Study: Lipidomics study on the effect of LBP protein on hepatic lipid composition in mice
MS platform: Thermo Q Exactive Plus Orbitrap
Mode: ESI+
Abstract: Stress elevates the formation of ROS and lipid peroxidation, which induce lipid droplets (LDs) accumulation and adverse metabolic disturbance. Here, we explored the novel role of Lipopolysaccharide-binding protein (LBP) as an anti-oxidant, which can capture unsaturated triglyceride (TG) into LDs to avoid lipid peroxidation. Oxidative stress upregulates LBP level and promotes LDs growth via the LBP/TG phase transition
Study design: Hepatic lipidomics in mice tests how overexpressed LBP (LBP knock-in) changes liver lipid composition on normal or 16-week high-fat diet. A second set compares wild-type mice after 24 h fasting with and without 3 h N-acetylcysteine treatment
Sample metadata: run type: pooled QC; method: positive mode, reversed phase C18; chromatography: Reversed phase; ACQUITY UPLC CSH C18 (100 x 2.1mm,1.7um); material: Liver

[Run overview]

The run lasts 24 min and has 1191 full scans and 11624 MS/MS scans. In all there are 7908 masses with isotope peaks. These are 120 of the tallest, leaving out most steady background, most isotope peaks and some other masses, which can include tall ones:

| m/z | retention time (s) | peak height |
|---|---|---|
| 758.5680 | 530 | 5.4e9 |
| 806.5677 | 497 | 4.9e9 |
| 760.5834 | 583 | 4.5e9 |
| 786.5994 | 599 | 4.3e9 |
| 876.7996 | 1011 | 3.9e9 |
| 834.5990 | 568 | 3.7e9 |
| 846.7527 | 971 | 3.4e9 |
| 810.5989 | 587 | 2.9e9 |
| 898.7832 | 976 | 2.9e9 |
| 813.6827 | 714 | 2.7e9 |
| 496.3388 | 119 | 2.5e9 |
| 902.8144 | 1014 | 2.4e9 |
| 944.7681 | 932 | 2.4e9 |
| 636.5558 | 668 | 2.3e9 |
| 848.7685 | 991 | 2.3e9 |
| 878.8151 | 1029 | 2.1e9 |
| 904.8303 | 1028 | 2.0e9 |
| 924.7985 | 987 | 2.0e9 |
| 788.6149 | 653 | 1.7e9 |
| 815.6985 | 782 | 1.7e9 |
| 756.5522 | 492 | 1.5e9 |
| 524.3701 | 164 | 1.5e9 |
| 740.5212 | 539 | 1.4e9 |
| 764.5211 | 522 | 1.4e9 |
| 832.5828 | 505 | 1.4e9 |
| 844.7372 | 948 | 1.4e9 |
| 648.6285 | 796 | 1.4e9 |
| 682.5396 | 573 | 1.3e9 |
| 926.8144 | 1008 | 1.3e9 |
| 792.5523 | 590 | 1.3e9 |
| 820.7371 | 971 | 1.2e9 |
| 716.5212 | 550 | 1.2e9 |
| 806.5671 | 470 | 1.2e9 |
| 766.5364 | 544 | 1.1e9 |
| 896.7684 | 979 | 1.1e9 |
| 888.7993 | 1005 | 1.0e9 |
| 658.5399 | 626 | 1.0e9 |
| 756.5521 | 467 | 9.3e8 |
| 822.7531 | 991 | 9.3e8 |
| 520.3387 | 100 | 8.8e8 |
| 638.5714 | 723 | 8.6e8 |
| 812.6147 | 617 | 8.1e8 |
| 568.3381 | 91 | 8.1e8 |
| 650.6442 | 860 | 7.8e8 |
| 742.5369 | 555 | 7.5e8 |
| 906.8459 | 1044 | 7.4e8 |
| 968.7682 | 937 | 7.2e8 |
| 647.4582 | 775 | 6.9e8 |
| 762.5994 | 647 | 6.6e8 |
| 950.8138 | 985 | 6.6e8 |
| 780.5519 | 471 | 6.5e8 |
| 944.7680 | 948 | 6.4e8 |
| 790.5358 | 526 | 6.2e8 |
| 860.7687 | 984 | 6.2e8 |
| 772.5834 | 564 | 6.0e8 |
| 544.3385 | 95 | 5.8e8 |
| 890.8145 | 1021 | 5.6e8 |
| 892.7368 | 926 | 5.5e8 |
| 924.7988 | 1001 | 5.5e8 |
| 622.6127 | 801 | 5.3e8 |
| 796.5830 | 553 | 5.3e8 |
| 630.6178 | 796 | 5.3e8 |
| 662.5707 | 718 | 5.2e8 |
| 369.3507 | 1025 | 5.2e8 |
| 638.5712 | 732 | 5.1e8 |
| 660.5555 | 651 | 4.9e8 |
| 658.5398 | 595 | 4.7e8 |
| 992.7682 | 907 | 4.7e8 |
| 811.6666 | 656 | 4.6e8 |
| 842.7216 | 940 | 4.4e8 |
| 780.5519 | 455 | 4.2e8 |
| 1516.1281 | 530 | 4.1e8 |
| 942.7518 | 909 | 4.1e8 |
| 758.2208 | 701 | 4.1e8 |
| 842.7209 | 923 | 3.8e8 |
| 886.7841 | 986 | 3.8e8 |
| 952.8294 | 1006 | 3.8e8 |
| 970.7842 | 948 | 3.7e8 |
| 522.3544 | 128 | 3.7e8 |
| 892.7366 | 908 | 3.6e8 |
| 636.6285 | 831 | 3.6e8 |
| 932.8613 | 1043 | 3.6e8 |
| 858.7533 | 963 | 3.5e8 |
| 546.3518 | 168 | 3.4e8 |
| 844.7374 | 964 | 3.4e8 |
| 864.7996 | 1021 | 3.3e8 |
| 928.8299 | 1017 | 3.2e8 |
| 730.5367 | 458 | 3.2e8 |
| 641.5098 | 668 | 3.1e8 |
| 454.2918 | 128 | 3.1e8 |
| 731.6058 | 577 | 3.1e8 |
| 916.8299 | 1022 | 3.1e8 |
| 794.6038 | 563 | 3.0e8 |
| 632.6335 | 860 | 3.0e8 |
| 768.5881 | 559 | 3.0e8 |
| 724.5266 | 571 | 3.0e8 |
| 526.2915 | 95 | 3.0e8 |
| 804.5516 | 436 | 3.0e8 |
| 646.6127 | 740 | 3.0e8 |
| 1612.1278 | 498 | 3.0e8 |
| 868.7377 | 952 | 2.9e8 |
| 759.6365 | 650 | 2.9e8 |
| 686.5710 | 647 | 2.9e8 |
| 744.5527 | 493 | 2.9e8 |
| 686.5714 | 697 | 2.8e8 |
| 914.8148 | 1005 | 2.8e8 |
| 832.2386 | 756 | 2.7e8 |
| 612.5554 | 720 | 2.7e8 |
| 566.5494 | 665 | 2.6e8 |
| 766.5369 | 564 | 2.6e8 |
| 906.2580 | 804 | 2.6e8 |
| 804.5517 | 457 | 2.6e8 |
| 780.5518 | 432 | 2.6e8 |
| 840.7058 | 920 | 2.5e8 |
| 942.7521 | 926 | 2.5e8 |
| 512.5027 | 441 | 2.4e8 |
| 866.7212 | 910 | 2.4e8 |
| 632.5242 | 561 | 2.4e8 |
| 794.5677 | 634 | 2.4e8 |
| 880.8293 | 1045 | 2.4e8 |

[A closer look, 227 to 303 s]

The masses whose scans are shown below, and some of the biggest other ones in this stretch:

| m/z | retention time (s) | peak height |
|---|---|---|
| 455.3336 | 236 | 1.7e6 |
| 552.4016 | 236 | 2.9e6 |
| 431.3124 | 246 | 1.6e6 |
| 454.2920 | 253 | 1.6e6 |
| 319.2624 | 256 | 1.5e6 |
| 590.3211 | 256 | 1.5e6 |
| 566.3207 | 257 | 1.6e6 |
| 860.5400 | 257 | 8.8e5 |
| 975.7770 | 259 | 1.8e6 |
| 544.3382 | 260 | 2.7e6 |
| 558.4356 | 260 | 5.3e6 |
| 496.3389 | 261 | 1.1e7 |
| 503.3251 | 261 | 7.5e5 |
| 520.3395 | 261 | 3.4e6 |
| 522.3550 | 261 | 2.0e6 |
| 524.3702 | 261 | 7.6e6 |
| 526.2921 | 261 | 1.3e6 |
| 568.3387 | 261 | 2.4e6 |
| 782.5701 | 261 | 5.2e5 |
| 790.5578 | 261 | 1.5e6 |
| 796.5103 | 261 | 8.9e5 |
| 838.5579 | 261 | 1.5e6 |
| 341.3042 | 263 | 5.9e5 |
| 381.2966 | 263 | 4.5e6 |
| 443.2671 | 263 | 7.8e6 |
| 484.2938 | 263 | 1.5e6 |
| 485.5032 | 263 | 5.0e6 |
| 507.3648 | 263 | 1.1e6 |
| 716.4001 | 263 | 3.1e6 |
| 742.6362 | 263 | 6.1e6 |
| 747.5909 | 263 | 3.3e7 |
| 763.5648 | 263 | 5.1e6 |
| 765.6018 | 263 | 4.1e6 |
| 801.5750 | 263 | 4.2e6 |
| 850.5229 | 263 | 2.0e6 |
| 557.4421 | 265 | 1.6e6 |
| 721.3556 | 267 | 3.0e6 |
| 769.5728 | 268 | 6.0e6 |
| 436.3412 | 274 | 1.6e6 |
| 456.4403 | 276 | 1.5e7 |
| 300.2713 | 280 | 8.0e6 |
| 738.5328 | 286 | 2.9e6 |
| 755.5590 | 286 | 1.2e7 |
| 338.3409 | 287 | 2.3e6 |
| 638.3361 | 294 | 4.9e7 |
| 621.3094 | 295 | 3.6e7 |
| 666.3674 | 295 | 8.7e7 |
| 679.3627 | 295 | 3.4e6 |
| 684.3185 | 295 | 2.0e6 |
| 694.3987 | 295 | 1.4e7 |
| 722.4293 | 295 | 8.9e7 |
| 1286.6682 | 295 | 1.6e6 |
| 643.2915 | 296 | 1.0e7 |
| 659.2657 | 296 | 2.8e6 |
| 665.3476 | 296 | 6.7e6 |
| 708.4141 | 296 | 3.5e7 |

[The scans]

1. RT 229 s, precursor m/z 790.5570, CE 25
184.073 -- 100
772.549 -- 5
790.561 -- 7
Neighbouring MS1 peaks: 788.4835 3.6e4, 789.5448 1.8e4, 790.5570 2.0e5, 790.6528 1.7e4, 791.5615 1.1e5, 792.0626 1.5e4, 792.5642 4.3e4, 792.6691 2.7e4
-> Ion C42H81NO10P+, likely [M+H]+ of C42H80NO10P; structure open. Class: Glycerophospholipids.
Assigned peaks:
  184.073: C5H15NO4P+
  772.549: C42H79NO9P+
  790.561: C42H81NO10P+ precursor

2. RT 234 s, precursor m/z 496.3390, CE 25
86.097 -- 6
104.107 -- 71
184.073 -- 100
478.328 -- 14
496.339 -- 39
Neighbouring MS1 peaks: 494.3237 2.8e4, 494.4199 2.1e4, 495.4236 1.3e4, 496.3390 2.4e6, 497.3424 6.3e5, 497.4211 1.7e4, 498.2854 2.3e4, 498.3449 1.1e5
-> lysophosphatidylcholine; LPC 16:0; C24H50NO7P; [M+H]+.
Assigned peaks:
  86.097: C5H12N+
  104.107: C5H14NO+
  184.073: C5H15NO4P+
  478.328: C24H49NO6P+
  496.339: C24H51NO7P+ precursor

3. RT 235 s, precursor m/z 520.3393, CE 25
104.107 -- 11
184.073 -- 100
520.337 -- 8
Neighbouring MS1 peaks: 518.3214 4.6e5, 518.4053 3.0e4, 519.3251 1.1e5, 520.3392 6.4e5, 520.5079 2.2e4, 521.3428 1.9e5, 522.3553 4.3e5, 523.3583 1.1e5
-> Lipid: LPC 18:2 (C26H50NO7P, [M+H]+).
Assigned peaks:
  104.107: C5H14NO+
  184.073: C5H15NO4P+
  520.337: C26H51NO7P+ precursor

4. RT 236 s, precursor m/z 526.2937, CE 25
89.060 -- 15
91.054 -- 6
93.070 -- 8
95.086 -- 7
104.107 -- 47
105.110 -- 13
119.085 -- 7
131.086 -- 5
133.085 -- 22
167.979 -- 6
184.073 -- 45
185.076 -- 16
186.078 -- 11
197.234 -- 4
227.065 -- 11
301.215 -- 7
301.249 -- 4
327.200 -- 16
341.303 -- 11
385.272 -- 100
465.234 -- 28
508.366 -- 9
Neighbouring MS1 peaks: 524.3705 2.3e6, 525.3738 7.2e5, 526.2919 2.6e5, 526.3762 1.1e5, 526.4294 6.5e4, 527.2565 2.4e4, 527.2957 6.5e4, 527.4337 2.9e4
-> Best ion formula, uncertain: C27H45NO7P+.

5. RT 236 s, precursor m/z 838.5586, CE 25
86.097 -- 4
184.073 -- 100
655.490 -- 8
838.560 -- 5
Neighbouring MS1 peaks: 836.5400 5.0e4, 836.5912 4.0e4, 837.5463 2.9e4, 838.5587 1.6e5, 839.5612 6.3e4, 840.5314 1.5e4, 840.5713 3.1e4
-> Composition C46H81NO10P+; not identified further. Class: Glycerophospholipids.
Assigned peaks:
  86.097: C5H12N+
  184.073: C5H15NO4P+
  838.560: C46H81NO10P+ precursor

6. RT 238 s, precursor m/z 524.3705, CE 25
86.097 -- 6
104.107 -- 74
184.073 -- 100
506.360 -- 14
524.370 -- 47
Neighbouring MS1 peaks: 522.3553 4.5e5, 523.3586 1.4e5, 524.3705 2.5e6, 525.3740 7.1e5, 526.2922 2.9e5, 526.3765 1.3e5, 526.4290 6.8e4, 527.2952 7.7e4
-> Fragments are those of a lysophosphatidylcholine. Mass fits LPC 18:0, C26H54NO7P, as [M+H]+.
Assigned peaks:
  86.097: C5H12N+
  104.107: C5H14NO+
  184.073: C5H15NO4P+
  506.360: C26H53NO6P+
  524.370: C26H55NO7P+ precursor

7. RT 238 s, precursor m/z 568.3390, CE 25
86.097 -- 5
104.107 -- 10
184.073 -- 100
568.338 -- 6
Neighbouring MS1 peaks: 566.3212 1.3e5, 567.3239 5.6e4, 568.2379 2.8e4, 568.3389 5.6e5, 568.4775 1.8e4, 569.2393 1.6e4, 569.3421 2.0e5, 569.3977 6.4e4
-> Fragments are those of a lysophosphatidylcholine. Mass fits LPC 22:6, C30H50NO7P, as [M+H]+. Double-bond position and branching are not determined.
Assigned peaks:
  86.097: C5H12N+
  104.107: C5H14NO+
  184.073: C5H15NO4P+
  568.338: C30H51NO7P+ precursor

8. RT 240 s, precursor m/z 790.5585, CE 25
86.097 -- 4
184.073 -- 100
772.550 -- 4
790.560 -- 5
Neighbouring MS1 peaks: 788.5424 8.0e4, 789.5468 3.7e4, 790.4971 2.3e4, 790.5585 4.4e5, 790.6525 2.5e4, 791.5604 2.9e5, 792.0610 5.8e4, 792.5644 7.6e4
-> Ion C42H81NO10P+, likely [M+H]+ of C42H80NO10P; structure open. Class: Glycerophospholipids.
Assigned peaks:
  86.097: C5H12N+
  184.073: C5H15NO4P+
  772.550: C42H79NO9P+
  790.560: C42H81NO10P+ precursor

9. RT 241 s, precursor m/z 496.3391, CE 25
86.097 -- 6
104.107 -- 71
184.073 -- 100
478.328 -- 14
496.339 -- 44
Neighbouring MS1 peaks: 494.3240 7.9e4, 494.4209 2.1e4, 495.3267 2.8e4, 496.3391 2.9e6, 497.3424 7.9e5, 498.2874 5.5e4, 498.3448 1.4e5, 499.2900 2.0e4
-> Lipid: LPC 16:0 (C24H50NO7P, [M+H]+).
Assigned peaks:
  86.097: C5H12N+
  104.107: C5H14NO+
  184.073: C5H15NO4P+
  478.328: C24H49NO6P+
  496.339: C24H51NO7P+ precursor

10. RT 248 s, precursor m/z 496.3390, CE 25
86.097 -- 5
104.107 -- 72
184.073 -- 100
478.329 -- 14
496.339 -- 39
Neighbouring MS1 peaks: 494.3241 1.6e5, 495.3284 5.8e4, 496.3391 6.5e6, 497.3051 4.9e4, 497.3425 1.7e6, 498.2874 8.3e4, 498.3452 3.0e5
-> LPC 16:0, C24H50NO7P, [M+H]+; lysophosphatidylcholine by its class-specific fragments.
Assigned peaks:
  86.097: C5H12N+
  104.107: C5H14NO+
  184.073: C5H15NO4P+
  478.329: C24H49NO6P+
  496.339: C24H51NO7P+ precursor

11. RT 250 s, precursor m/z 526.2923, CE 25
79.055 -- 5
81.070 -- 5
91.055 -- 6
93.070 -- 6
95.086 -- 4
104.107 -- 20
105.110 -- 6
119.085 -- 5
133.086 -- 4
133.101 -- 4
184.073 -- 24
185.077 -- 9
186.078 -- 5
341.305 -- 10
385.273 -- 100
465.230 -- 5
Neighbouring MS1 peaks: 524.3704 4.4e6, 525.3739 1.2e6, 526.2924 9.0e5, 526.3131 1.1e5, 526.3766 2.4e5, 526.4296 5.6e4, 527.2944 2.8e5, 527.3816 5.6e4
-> Best ion formula, uncertain: C27H45NO7P+.

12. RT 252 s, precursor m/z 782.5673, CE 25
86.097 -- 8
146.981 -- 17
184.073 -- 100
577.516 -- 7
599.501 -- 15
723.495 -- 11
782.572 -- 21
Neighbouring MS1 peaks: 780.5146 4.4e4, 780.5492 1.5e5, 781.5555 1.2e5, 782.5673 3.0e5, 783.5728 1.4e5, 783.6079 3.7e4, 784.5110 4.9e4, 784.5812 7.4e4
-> Composition C42H82NNaO8P+; not identified further. Class: Glycerophospholipids.
Assigned peaks:
  86.097: C5H12N+
  146.981: C2H5NaO4P+
  577.516: C35H70NaO4+
  599.501: C37H68NaO4+
  723.495: C39H73NaO8P+
  782.572: C42H82NNaO8P+ precursor

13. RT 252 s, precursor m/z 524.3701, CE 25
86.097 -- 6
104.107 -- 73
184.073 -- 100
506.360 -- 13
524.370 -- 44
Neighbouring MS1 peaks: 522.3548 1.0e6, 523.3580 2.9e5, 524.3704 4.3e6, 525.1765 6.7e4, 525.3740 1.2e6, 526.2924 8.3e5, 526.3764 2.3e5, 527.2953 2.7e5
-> Level 3: LPC 18:0 | C26H54NO7P | [M+H]+.
Assigned peaks:
  86.097: C5H12N+
  104.107: C5H14NO+
  184.073: C5H15NO4P+
  506.360: C26H53NO6P+
  524.370: C26H55NO7P+ precursor

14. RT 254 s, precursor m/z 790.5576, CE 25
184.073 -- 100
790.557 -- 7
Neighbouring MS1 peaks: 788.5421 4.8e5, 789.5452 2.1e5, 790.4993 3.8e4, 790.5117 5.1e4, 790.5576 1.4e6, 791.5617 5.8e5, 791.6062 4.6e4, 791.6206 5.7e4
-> Ion C42H81NO10P+, likely [M+H]+ of C42H80NO10P; structure open. Class: Glycerophospholipids.
Assigned peaks:
  184.073: C5H15NO4P+
  790.557: C42H81NO10P+ precursor

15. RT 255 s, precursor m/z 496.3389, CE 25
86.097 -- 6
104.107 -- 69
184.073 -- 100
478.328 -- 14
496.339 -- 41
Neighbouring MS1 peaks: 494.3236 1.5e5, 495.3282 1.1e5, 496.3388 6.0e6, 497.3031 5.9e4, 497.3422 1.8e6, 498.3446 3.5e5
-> LPC 16:0, C24H50NO7P, [M+H]+; lysophosphatidylcholine by its class-specific fragments.
Assigned peaks:
  86.097: C5H12N+
  104.107: C5H14NO+
  184.073: C5H15NO4P+
  478.328: C24H49NO6P+
  496.339: C24H51NO7P+ precursor

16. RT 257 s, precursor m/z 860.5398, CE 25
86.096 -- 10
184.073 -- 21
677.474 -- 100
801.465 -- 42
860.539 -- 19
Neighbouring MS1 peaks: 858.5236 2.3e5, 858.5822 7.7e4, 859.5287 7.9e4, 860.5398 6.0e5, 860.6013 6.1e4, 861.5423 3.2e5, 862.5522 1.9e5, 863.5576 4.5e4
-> Probably PC 38:6;O2, C46H80NO10P, as [M+Na]+.
Assigned peaks:
  86.096: C5H12N+
  860.539: C46H80NNaO10P+ precursor

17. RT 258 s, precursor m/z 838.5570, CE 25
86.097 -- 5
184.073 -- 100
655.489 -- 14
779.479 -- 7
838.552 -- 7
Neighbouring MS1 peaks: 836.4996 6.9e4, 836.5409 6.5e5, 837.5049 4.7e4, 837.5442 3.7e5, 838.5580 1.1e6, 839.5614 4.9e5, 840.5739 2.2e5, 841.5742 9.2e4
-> Appears at about the same time as scan 16, and together they fit one molecule, C46H80NO10P, as [M+Na]+ there and [M+H]+ here. The ion is then C46H81NO10P+.
Assigned peaks:
  86.097: C5H12N+
  184.073: C5H15NO4P+
  838.552: C46H81NO10P+ precursor

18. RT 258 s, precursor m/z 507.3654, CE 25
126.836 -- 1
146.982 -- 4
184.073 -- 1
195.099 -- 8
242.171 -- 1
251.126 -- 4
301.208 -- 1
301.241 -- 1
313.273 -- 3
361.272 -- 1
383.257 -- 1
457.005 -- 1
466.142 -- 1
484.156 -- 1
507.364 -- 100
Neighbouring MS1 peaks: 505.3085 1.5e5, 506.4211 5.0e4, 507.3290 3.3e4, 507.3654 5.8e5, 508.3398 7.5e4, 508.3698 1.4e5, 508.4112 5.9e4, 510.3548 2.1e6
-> Best ion formula, uncertain: C28H52NaO6+.
Assigned peaks:
  195.099: C9H16NaO3+
  251.126: C12H20NaO4+
  361.272: C21H38NaO3+
  507.364: C28H52NaO6+ precursor

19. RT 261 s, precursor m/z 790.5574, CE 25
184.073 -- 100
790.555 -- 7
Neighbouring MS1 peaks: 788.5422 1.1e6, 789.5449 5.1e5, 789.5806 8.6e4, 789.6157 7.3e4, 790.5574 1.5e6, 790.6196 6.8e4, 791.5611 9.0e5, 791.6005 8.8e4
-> Ion C42H81NO10P+, likely [M+H]+ of C42H80NO10P; structure open. Class: Glycerophospholipids.
Assigned peaks:
  184.073: C5H15NO4P+
  790.555: C42H81NO10P+ precursor

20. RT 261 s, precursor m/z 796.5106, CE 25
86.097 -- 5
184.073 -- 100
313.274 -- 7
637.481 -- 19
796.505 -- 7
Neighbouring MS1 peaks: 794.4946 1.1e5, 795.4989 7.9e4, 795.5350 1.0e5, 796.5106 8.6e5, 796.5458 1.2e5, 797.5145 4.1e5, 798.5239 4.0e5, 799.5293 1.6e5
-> Probably PS 37:5, C43H74NO10P, as [M+H]+.
Assigned peaks:
  86.097: C5H12N+
  184.073: C5H15NO4P+
  313.274: C19H37O3+

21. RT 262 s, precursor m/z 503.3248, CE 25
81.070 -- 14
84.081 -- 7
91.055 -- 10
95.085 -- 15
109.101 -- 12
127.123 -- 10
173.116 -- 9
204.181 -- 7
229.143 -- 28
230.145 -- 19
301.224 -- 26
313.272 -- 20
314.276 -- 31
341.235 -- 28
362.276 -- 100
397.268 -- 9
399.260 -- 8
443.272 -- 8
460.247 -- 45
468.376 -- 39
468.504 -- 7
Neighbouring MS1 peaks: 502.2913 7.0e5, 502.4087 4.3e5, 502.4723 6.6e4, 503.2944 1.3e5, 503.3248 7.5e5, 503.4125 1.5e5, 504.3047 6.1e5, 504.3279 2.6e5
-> Fragments with one fitting formula: 127.123 C7H15N2+, 109.101 C8H13+, 95.085 C7H11+, 91.055 C7H7+, 84.081 C5H10N+, 81.070 C6H9+.

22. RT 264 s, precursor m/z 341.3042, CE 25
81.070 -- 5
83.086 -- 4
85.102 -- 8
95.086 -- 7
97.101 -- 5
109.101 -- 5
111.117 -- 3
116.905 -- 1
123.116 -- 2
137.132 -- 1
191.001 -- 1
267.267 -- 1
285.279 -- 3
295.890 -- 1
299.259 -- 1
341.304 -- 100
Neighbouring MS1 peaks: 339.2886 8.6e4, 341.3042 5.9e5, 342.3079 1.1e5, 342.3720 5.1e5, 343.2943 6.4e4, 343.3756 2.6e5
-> Composition C21H41O3+; not identified further. Possibly formed in the source.
Assigned peaks:
  81.070: C6H9+
  83.086: C6H11+
  85.102: C6H13+
  95.086: C7H11+
  97.101: C7H13+
  109.101: C8H13+
  111.117: C8H15+
  123.116: C9H15+
  137.132: C10H17+
  285.279: C18H37O2+
  299.259: C18H35O3+
  341.304: C21H41O3+ precursor

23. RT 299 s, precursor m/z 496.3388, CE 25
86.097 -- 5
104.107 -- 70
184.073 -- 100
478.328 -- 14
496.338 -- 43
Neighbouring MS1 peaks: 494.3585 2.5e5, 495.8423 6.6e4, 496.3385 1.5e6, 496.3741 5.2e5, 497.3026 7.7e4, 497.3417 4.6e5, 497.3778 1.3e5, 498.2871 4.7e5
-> lysophosphatidylcholine; LPC 16:0; C24H50NO7P; [M+H]+.
Assigned peaks:
  86.097: C5H12N+
  104.107: C5H14NO+
  184.073: C5H15NO4P+
  496.338: C24H51NO7P+ precursor

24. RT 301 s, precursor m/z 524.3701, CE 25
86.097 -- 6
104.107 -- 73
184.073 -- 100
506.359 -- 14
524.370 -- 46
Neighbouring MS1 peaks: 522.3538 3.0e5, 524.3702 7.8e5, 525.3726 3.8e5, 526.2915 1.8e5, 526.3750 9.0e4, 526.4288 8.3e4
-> [M+H]+ of LPC 18:0, C26H54NO7P (rule-based lipid annotation). Branching and the place of the chain on the backbone are not determined.
Assigned peaks:
  86.097: C5H12N+
  104.107: C5H14NO+
  184.073: C5H15NO4P+
  506.359: C26H53NO6P+
  524.370: C26H55NO7P+ precursor

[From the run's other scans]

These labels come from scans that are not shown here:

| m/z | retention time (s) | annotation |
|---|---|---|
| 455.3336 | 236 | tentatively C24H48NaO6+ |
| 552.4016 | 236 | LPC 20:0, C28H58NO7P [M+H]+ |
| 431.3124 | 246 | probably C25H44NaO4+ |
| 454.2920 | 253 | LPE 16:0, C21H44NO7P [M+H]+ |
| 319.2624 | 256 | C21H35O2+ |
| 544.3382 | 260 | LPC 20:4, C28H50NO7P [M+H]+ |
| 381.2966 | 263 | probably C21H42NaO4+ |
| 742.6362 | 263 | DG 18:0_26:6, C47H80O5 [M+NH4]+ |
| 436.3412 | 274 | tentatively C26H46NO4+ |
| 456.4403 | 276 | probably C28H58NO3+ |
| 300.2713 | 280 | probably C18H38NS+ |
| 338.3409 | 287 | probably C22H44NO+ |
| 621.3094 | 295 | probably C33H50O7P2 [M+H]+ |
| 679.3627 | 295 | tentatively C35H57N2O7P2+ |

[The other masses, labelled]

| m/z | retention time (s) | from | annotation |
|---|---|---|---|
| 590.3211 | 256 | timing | probably [M+Na]+ of the molecule that gives 568.3387 (LPC 22:6) |
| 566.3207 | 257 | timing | probably [M+Na]+ of the molecule that gives 544.3382 (LPC 20:4) |
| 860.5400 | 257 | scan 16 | likely PC 38:6;O2, C46H80NO10P [M+Na]+ |
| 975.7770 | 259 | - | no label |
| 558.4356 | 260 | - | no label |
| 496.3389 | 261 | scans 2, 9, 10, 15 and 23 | LPC 16:0, C24H50NO7P [M+H]+ |
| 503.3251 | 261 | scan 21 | no label |
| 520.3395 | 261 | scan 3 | LPC 18:2, C26H50NO7P [M+H]+ |
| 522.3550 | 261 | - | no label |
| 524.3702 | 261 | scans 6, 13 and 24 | LPC 18:0, C26H54NO7P [M+H]+ |
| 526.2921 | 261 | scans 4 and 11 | tentatively C27H45NO7P+ |
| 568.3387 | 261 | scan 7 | LPC 22:6, C30H50NO7P [M+H]+ |
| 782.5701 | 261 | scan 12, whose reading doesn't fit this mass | no label |
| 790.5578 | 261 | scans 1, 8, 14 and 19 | probably C42H80NO10P [M+H]+ |
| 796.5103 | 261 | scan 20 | likely PS 37:5, C43H74NO10P [M+H]+ |
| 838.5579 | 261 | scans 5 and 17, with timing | probably [M+H]+ of the molecule that gives 860.5400 (likely PC 38:6;O2) |
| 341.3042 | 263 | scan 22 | C21H41O3+ |
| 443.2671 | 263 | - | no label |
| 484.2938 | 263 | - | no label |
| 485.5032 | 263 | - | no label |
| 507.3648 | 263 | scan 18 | tentatively C28H52NaO6+ |
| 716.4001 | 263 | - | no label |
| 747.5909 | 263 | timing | probably [M+Na]+ of the molecule that gives 742.6362 (DG 18:0_26:6) |
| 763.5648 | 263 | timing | probably [M+K]+ of the molecule that gives 742.6362 (DG 18:0_26:6) |
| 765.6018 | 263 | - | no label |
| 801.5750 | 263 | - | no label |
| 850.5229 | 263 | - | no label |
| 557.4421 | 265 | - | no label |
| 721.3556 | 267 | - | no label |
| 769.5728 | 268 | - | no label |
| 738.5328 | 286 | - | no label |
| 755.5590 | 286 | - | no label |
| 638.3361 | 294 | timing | probably [M+NH4]+ of the molecule that gives 621.3094 (C33H50O7P2) |
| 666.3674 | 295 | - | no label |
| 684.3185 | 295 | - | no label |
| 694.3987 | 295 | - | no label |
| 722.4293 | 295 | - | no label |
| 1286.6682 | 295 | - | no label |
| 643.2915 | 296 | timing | probably [M+Na]+ of the molecule that gives 621.3094 (C33H50O7P2) |
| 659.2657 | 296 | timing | probably [M+K]+ of the molecule that gives 621.3094 (C33H50O7P2) |
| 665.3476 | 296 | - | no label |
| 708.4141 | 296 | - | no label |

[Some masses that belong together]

- At 257 s, 2 masses probably come from one molecule, likely PC 38:6;O2 (C46H80NO10P): 860.5400 [M+Na]+ and 838.5579 [M+H]+.
- At 260 s, 2 masses probably come from one molecule, LPC 20:4 (C28H50NO7P): 544.3382 [M+H]+ and 566.3207 [M+Na]+.
- At 261 s, 2 masses probably come from one molecule, LPC 22:6 (C30H50NO7P): 568.3387 [M+H]+ and 590.3211 [M+Na]+.
- At 263 s, 3 masses probably come from one molecule, DG 18:0_26:6 (C47H80O5): 742.6362 [M+NH4]+, 747.5909 [M+Na]+ and 763.5648 [M+K]+.
- At 295 s, 4 masses probably come from one molecule, C33H50O7P2: 621.3094 [M+H]+, 643.2915 [M+Na]+, 638.3361 [M+NH4]+ and 659.2657 [M+K]+.